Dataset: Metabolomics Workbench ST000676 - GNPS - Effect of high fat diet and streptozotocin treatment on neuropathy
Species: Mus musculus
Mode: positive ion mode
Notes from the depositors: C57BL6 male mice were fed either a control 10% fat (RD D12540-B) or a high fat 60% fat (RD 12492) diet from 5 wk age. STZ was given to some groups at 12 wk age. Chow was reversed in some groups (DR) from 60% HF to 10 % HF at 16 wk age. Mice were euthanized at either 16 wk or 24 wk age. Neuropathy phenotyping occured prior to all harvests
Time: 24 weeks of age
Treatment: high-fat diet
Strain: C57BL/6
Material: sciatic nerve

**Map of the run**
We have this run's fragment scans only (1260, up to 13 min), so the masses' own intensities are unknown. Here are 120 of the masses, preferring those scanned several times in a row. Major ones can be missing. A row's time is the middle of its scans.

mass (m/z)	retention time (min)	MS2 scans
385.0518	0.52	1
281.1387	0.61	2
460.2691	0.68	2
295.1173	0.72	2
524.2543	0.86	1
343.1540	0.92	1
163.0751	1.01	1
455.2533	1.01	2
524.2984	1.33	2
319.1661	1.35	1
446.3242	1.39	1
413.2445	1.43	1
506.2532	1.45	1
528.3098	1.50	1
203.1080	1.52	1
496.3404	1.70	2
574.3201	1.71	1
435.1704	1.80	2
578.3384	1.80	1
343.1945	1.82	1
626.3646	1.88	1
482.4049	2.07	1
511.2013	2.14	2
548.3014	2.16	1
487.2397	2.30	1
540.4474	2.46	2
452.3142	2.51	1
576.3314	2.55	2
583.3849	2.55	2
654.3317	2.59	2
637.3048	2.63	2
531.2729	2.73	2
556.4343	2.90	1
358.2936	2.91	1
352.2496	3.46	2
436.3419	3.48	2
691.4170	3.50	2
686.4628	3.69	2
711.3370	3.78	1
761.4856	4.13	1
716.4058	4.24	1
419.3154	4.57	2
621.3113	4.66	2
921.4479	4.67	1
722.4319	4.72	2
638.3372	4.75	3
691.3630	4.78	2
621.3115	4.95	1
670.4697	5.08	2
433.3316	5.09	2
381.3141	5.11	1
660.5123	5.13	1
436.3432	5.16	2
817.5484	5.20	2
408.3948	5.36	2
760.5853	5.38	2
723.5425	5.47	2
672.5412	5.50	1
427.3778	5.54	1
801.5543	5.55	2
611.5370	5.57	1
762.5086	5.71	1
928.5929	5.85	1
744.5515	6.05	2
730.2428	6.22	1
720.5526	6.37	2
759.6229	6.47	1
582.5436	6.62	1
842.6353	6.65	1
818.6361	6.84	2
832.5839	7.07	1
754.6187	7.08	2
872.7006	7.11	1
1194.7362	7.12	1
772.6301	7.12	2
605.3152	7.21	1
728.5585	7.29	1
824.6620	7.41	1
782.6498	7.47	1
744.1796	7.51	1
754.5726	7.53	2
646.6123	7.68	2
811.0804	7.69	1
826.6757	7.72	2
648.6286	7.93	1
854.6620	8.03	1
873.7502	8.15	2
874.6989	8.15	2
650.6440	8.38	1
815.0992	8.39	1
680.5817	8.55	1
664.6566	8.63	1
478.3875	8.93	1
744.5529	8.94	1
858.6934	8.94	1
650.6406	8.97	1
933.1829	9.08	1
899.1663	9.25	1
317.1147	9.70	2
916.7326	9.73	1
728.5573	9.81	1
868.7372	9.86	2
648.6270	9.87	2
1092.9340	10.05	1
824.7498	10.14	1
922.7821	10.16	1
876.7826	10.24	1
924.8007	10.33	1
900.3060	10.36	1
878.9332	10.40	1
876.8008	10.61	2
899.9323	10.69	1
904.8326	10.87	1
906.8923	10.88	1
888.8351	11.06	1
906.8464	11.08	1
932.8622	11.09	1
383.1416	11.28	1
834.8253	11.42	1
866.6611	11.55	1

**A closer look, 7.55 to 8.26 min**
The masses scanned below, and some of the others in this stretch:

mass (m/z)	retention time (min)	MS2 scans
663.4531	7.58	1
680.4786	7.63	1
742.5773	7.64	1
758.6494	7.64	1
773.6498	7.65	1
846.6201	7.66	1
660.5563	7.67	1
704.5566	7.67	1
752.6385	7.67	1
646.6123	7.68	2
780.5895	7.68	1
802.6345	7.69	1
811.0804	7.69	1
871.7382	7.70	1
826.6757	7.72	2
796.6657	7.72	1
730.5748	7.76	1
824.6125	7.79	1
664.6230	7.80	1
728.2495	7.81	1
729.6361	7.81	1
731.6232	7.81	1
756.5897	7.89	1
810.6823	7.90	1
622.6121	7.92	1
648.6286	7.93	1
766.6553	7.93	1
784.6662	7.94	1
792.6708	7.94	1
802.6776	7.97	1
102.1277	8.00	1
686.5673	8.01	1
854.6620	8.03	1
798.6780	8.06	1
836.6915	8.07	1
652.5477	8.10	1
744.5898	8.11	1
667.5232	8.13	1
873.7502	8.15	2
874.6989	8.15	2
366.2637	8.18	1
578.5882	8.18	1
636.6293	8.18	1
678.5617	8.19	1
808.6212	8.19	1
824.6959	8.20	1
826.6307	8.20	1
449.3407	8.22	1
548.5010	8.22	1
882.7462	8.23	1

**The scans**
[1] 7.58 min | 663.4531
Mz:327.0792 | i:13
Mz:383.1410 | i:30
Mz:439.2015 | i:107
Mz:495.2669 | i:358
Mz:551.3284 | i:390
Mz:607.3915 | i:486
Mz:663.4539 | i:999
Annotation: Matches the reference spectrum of Tris(2,4-di-tert-butylphenyl)phosphate. Formula C42H63O4P, ion [M+H]+, structure CC(C)(C)c1ccc(OP(=O)(Oc2ccc(C(C)(C)C)cc2C(C)(C)C)Oc2ccc(C(C)(C)C)cc2C(C)(C)C)c(C(C)(C)C)c1.
Annotated peaks: 383.1410: C22H24O4P+ | 439.2015: C26H32O4P+ | 495.2669: C30H40O4P+ loss of C12H24 | 551.3284: C34H48O4P+ loss of C8H16 | 607.3915: C38H56O4P+ loss of C4H8 | 663.4539: precursor

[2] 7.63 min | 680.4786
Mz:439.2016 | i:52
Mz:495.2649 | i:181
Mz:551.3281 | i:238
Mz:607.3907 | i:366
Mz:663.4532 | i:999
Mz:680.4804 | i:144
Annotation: Elutes with scan 1, and together they fit one molecule, C42H63O4P, as [M+H]+ there and [M+NH4]+ here. Tentatively Tris(2,4-di-tert-butylphenyl)phosphate, CC(C)(C)c1ccc(OP(=O)(Oc2ccc(C(C)(C)C)cc2C(C)(C)C)Oc2ccc(C(C)(C)C)cc2C(C)(C)C)c(C(C)(C)C)c1 (C42H63O4P, [M+NH4]+). (p = 0.61).
Possible structures for C42H63O4P [M+NH4]+ (probability): Tris(2,4-di-tert-butylphenyl)phosphate, CC(C)(C)c1ccc(OP(=O)(Oc2ccc(C(C)(C)C)cc2C(C)(C)C)Oc2ccc(C(C)(C)C)cc2C(C)(C)C)c(C(C)(C)C)c1 0.61 | tris(3,5-ditert-butylphenyl) phosphate, CC(C)(C)c1cc(OP(=O)(Oc2cc(C(C)(C)C)cc(C(C)(C)C)c2)Oc2cc(C(C)(C)C)cc(C(C)(C)C)c2)cc(C(C)(C)C)c1 0.04 | none of these 0.35
Annotated peaks: 439.2016: C26H32O4P+ | 495.2649: C30H40O4P+ loss of C12H27N | 551.3281: C34H48O4P+ loss of C8H19N | 607.3907: C38H56O4P+ loss of C4H11N | 663.4532: C42H64O4P+ loss of NH3 | 680.4804: precursor

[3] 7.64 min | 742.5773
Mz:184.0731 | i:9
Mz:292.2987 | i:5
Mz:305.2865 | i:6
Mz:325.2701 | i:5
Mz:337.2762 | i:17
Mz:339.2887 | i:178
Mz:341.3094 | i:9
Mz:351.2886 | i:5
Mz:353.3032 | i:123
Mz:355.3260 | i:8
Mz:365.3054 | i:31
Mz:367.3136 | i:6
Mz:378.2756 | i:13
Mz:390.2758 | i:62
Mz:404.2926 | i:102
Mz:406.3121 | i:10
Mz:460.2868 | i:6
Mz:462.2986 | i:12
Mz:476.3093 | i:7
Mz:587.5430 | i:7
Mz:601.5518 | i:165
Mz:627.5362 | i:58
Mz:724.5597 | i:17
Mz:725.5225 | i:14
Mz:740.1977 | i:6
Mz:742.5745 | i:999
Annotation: Ion formula C42H81NO7P+; adduct and structure open. (p = 0.98).
Annotated peaks: 184.0731: C5H15NO4P+ | 339.2887: C21H39O3+ | 365.3054: C23H41O3+ | 378.2756: C19H41NO4P+ | 390.2758: C20H41NO4P+ | 404.2926: C21H43NO4P+ | 406.3121: C28H40NO+ | 462.2986: C23H45NO6P+ | 587.5430: C39H71O3+ loss of C3H10NO4P | 627.5362: C41H71O4+ | 742.5745: precursor

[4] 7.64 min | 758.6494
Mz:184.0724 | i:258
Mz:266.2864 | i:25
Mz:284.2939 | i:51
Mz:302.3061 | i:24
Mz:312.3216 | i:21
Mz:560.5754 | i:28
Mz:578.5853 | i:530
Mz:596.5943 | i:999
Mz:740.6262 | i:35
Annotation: Ion formula C44H88NO8+; adduct and structure open.

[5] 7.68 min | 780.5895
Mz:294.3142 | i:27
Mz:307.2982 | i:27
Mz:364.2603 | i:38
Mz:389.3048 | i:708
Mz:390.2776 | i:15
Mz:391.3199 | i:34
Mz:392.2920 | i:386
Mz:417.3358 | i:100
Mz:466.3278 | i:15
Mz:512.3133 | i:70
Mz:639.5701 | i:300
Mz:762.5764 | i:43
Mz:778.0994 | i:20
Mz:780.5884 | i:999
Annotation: A weak lead: PE O-40:5, C45H82NO7P, [M+H]+. (p = 0.52).
Annotated peaks: 364.2603: C18H39NO4P+ | 389.3048: C25H41O3+ | 391.3199: C25H43O3+ | 392.2920: C20H43NO4P+ | 417.3358: C27H45O3+ | 512.3133: C27H47NO6P+ | 639.5701: C43H75O3+ loss of C2H8NO4P | 762.5764: C45H81NO6P+ loss of H2O | 780.5884: precursor

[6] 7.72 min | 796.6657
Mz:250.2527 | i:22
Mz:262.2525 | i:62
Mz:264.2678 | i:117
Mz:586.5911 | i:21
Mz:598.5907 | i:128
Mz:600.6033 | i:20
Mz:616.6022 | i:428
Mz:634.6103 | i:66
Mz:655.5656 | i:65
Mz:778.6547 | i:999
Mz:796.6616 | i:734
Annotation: Neutral losses: H2O to 778.6547, C6H12O6 to 616.6022.

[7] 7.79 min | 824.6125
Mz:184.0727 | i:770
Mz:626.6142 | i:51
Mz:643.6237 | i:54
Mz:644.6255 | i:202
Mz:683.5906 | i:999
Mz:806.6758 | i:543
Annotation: Best ion formula, uncertain: C47H87NO8P+. (p = 0.62).
Annotated peaks: 184.0727: C5H15NO4P+ | 643.6237: C40H83O5+ loss of C7H4NO3P

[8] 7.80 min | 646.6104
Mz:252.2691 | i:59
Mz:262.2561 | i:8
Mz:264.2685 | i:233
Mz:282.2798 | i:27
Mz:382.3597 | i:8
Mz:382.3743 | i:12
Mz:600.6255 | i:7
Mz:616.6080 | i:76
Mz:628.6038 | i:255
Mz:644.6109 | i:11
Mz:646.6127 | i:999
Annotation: Level 3: Cer 18:1;O2/24:2 | C42H79NO3 | [M+H]+. Double-bond positions are not determined.
Annotated peaks: 252.2691: C17H34N+ | 264.2685: C18H34N+ | 282.2798: C18H36NO+ | 628.6038: C42H78NO2+ loss of H2O

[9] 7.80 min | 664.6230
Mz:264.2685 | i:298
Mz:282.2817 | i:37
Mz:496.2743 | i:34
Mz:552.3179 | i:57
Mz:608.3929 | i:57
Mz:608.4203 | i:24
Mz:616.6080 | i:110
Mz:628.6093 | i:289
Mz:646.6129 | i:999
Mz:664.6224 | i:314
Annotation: Best ion formula, uncertain: C42H82NO4+. This ion alone may not settle the call. (p = 0.88).
Annotated peaks: 264.2685: C18H34N+ | 646.6129: C42H80NO3+ loss of H2O | 664.6224: precursor

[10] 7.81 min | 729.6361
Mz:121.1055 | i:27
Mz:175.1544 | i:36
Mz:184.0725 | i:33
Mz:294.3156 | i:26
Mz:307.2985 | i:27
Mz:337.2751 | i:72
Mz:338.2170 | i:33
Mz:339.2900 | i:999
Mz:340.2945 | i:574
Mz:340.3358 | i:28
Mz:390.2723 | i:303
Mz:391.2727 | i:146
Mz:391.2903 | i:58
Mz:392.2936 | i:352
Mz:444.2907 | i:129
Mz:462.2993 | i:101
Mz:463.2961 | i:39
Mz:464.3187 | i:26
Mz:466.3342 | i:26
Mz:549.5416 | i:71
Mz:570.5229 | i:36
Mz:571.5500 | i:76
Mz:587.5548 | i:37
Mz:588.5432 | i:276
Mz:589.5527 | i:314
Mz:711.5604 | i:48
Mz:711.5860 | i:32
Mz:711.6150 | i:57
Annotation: Best ion formula, uncertain: C45H86NaO5+.

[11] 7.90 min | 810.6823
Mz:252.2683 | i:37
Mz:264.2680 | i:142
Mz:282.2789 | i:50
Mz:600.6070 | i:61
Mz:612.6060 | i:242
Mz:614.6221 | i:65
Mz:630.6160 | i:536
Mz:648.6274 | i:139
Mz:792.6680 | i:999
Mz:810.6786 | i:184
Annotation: A weak lead: HexCer 42:2;O2, C48H91NO8, [M+H]+. (p = 0.55).
Annotated peaks: 264.2680: C18H34N+ | 282.2789: C18H36NO+ | 600.6070: C41H78NO+ | 614.6221: C42H80NO+ loss of C6H12O7 | 630.6160: C42H80NO2+ loss of C6H12O6 | 648.6274: C42H82NO3+ loss of C6H10O5 | 792.6680: C48H90NO7+ loss of H2O | 810.6786: precursor

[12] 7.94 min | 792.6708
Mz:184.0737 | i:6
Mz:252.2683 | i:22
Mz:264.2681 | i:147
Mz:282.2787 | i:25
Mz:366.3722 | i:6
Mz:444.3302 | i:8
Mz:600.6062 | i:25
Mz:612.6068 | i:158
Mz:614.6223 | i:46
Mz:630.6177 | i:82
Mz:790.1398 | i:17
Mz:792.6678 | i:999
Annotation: Elutes with scan 11, and together they fit one molecule, C48H91NO8, as [M+H]+ there and [M+H-H2O]+ here. Probably HexCer 42:2;O2, C48H91NO8, as [M+H-H2O]+. (p = 0.77).
Annotated peaks: 252.2683: C17H34N+ | 264.2681: C18H34N+ | 282.2787: C18H36NO+ | 444.3302: C24H46NO6+ | 600.6062: C41H78NO+ loss of C7H12O6 | 612.6068: C42H78NO+ loss of C6H12O6 | 614.6223: C42H80NO+ loss of C6H10O6 | 630.6177: C42H80NO2+ loss of C6H10O5 | 792.6678: precursor

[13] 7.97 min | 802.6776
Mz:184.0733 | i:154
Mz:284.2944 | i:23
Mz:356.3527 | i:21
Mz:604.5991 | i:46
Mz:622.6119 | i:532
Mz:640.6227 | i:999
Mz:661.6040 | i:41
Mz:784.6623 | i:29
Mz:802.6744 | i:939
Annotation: Probably HexCer 40:0;O3, C46H91NO9, as [M+H]+. (p = 0.80).
Annotated peaks: 622.6119: C40H80NO3+ loss of C6H12O6 | 640.6227: C40H82NO4+ loss of C6H10O5 | 802.6744: precursor

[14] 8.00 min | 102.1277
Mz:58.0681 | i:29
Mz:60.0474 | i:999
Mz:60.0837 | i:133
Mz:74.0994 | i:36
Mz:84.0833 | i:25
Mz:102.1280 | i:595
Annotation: Best ion formula, uncertain: C6H16N+.

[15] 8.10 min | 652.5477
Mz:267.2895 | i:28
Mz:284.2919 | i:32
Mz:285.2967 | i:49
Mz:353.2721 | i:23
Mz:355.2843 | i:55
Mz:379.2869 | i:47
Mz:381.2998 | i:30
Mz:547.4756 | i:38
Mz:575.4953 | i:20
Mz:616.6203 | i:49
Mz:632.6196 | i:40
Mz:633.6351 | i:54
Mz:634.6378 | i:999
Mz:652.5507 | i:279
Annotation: Best ion formula, uncertain: C39H74NO6+. A better scan would help confirm this.

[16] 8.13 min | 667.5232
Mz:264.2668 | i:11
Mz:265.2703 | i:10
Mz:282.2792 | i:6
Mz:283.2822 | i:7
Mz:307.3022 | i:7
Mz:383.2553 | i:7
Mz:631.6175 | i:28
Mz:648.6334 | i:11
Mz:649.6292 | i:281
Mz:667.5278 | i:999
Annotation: Likely inorganic or metal-containing ion. (p = 0.80)

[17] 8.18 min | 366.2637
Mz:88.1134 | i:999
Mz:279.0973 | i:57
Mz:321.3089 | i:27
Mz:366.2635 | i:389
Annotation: Best ion formula, uncertain: C21H36NO4+. A better scan would help confirm this.

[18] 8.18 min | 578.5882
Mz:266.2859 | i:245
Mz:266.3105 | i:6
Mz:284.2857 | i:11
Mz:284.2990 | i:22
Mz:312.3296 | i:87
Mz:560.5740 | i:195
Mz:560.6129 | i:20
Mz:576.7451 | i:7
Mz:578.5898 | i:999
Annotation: Best ion formula, uncertain: C38H76NO2+. This ion alone may not settle the call.

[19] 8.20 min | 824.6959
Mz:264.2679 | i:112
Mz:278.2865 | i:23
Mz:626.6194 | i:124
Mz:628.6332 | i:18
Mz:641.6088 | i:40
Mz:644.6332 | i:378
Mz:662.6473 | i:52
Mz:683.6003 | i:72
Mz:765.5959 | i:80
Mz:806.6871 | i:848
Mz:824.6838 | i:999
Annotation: [M+H]+ of HexCer 43:2;O2, C49H93NO8. (p = 0.99).
Annotated peaks: 264.2679: C18H34N+ | 641.6088: C40H81O5+ loss of C9H13NO3 | 644.6332: C43H82NO2+ loss of C6H12O6 | 662.6473: C43H84NO3+ loss of C6H10O5 | 806.6871: C49H92NO7+ loss of H2O

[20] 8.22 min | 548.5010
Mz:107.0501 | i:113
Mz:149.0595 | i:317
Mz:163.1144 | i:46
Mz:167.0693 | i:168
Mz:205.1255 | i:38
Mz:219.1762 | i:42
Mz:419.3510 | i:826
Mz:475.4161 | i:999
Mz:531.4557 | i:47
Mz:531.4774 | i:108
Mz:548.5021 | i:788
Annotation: [M+NH4]+ of C35H62O3; probably Irganox 1076, CCCCCCCCCCCCCCCCCCOC(=O)CCc1cc(C(C)(C)C)c(O)c(C(C)(C)C)c1 or a near isomer. (p = 0.77).
Annotated peaks: 107.0501: C7H7O+ | 149.0595: C9H9O2+ | 419.3510: C27H47O3+ loss of C8H19N | 475.4161: C31H55O3+ loss of C4H11N | 531.4774: C35H63O3+ loss of NH3 | 548.5021: precursor

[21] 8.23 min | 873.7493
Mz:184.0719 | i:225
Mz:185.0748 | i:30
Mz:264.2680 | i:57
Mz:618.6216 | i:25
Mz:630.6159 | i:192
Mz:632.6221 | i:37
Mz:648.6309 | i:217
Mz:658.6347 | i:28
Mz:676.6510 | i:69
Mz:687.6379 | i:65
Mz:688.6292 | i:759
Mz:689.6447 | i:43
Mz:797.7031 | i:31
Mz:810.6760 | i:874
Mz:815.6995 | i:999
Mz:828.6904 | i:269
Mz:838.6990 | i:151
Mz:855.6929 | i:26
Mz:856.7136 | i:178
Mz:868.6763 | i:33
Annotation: Best ion formula, uncertain: C50H101N2O9+. This ion alone may not settle the call.

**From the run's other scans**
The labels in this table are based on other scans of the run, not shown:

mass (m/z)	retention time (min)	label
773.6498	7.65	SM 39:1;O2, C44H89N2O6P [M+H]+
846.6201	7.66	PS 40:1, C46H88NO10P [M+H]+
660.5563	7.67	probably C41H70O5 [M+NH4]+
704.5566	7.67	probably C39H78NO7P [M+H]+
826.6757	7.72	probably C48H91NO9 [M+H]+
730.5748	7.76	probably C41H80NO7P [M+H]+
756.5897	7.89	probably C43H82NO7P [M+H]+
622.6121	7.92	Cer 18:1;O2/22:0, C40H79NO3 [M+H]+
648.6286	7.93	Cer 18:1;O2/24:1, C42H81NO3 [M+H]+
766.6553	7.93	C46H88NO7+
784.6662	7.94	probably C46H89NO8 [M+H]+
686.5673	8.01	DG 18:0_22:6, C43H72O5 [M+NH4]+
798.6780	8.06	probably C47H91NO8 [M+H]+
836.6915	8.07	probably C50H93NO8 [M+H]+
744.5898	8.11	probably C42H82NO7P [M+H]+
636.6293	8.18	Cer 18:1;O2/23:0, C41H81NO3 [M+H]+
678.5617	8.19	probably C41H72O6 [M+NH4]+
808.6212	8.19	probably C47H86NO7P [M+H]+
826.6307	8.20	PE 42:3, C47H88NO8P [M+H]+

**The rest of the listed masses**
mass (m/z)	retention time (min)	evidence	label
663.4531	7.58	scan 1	putatively Tris(2,4-di-tert-butylphenyl)phosphate, C42H63O4P [M+H]+, usually a lab contaminant
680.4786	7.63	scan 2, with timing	probably [M+NH4]+ of the molecule that gives 663.4531 (putatively Tris(2,4-di-tert-butylphenyl)phosphate), usually a lab contaminant
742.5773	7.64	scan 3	C42H81NO7P+
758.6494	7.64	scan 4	probably C44H88NO8+
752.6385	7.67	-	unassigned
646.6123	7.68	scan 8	Cer 18:1;O2/24:2, C42H79NO3 [M+H]+
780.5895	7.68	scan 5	tentatively PE O-40:5, C45H82NO7P [M+H]+
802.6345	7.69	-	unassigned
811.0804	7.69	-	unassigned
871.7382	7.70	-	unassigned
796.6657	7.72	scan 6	unassigned
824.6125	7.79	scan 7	tentatively C47H87NO8P+
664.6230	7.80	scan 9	tentatively C42H82NO4+
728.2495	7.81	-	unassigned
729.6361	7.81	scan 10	tentatively C45H86NaO5+
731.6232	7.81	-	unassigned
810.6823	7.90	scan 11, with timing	probably [M+H]+ of the molecule that gives 792.6708 (likely HexCer 42:2;O2)
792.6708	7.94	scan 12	likely HexCer 42:2;O2, C48H91NO8 [M+H-H2O]+
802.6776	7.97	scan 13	likely HexCer 40:0;O3, C46H91NO9 [M+H]+
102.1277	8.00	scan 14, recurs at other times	tentatively C6H16N+ (perhaps background, or a peak's tail)
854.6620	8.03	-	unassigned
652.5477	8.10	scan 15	tentatively C39H74NO6+
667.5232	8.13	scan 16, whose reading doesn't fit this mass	unassigned
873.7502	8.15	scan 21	tentatively C50H101N2O9+
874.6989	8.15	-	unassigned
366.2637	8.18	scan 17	tentatively C21H36NO4+
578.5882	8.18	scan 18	tentatively C38H76NO2+
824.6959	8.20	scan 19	HexCer 43:2;O2, C49H93NO8 [M+H]+
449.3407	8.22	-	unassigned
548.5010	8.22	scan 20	likely Irganox 1076 or an isomer, C35H62O3 [M+NH4]+, usually a lab contaminant
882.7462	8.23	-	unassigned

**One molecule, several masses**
- At 7.58 min, 2 masses probably come from one molecule, putatively Tris(2,4-di-tert-butylphenyl)phosphate (C42H63O4P), usually a lab contaminant: 663.4531 [M+H]+ and 680.4786 [M+NH4]+.
- At 7.94 min, 2 masses probably come from one molecule, likely HexCer 42:2;O2 (C48H91NO8): 792.6708 [M+H-H2O]+ and 810.6823 [M+H]+.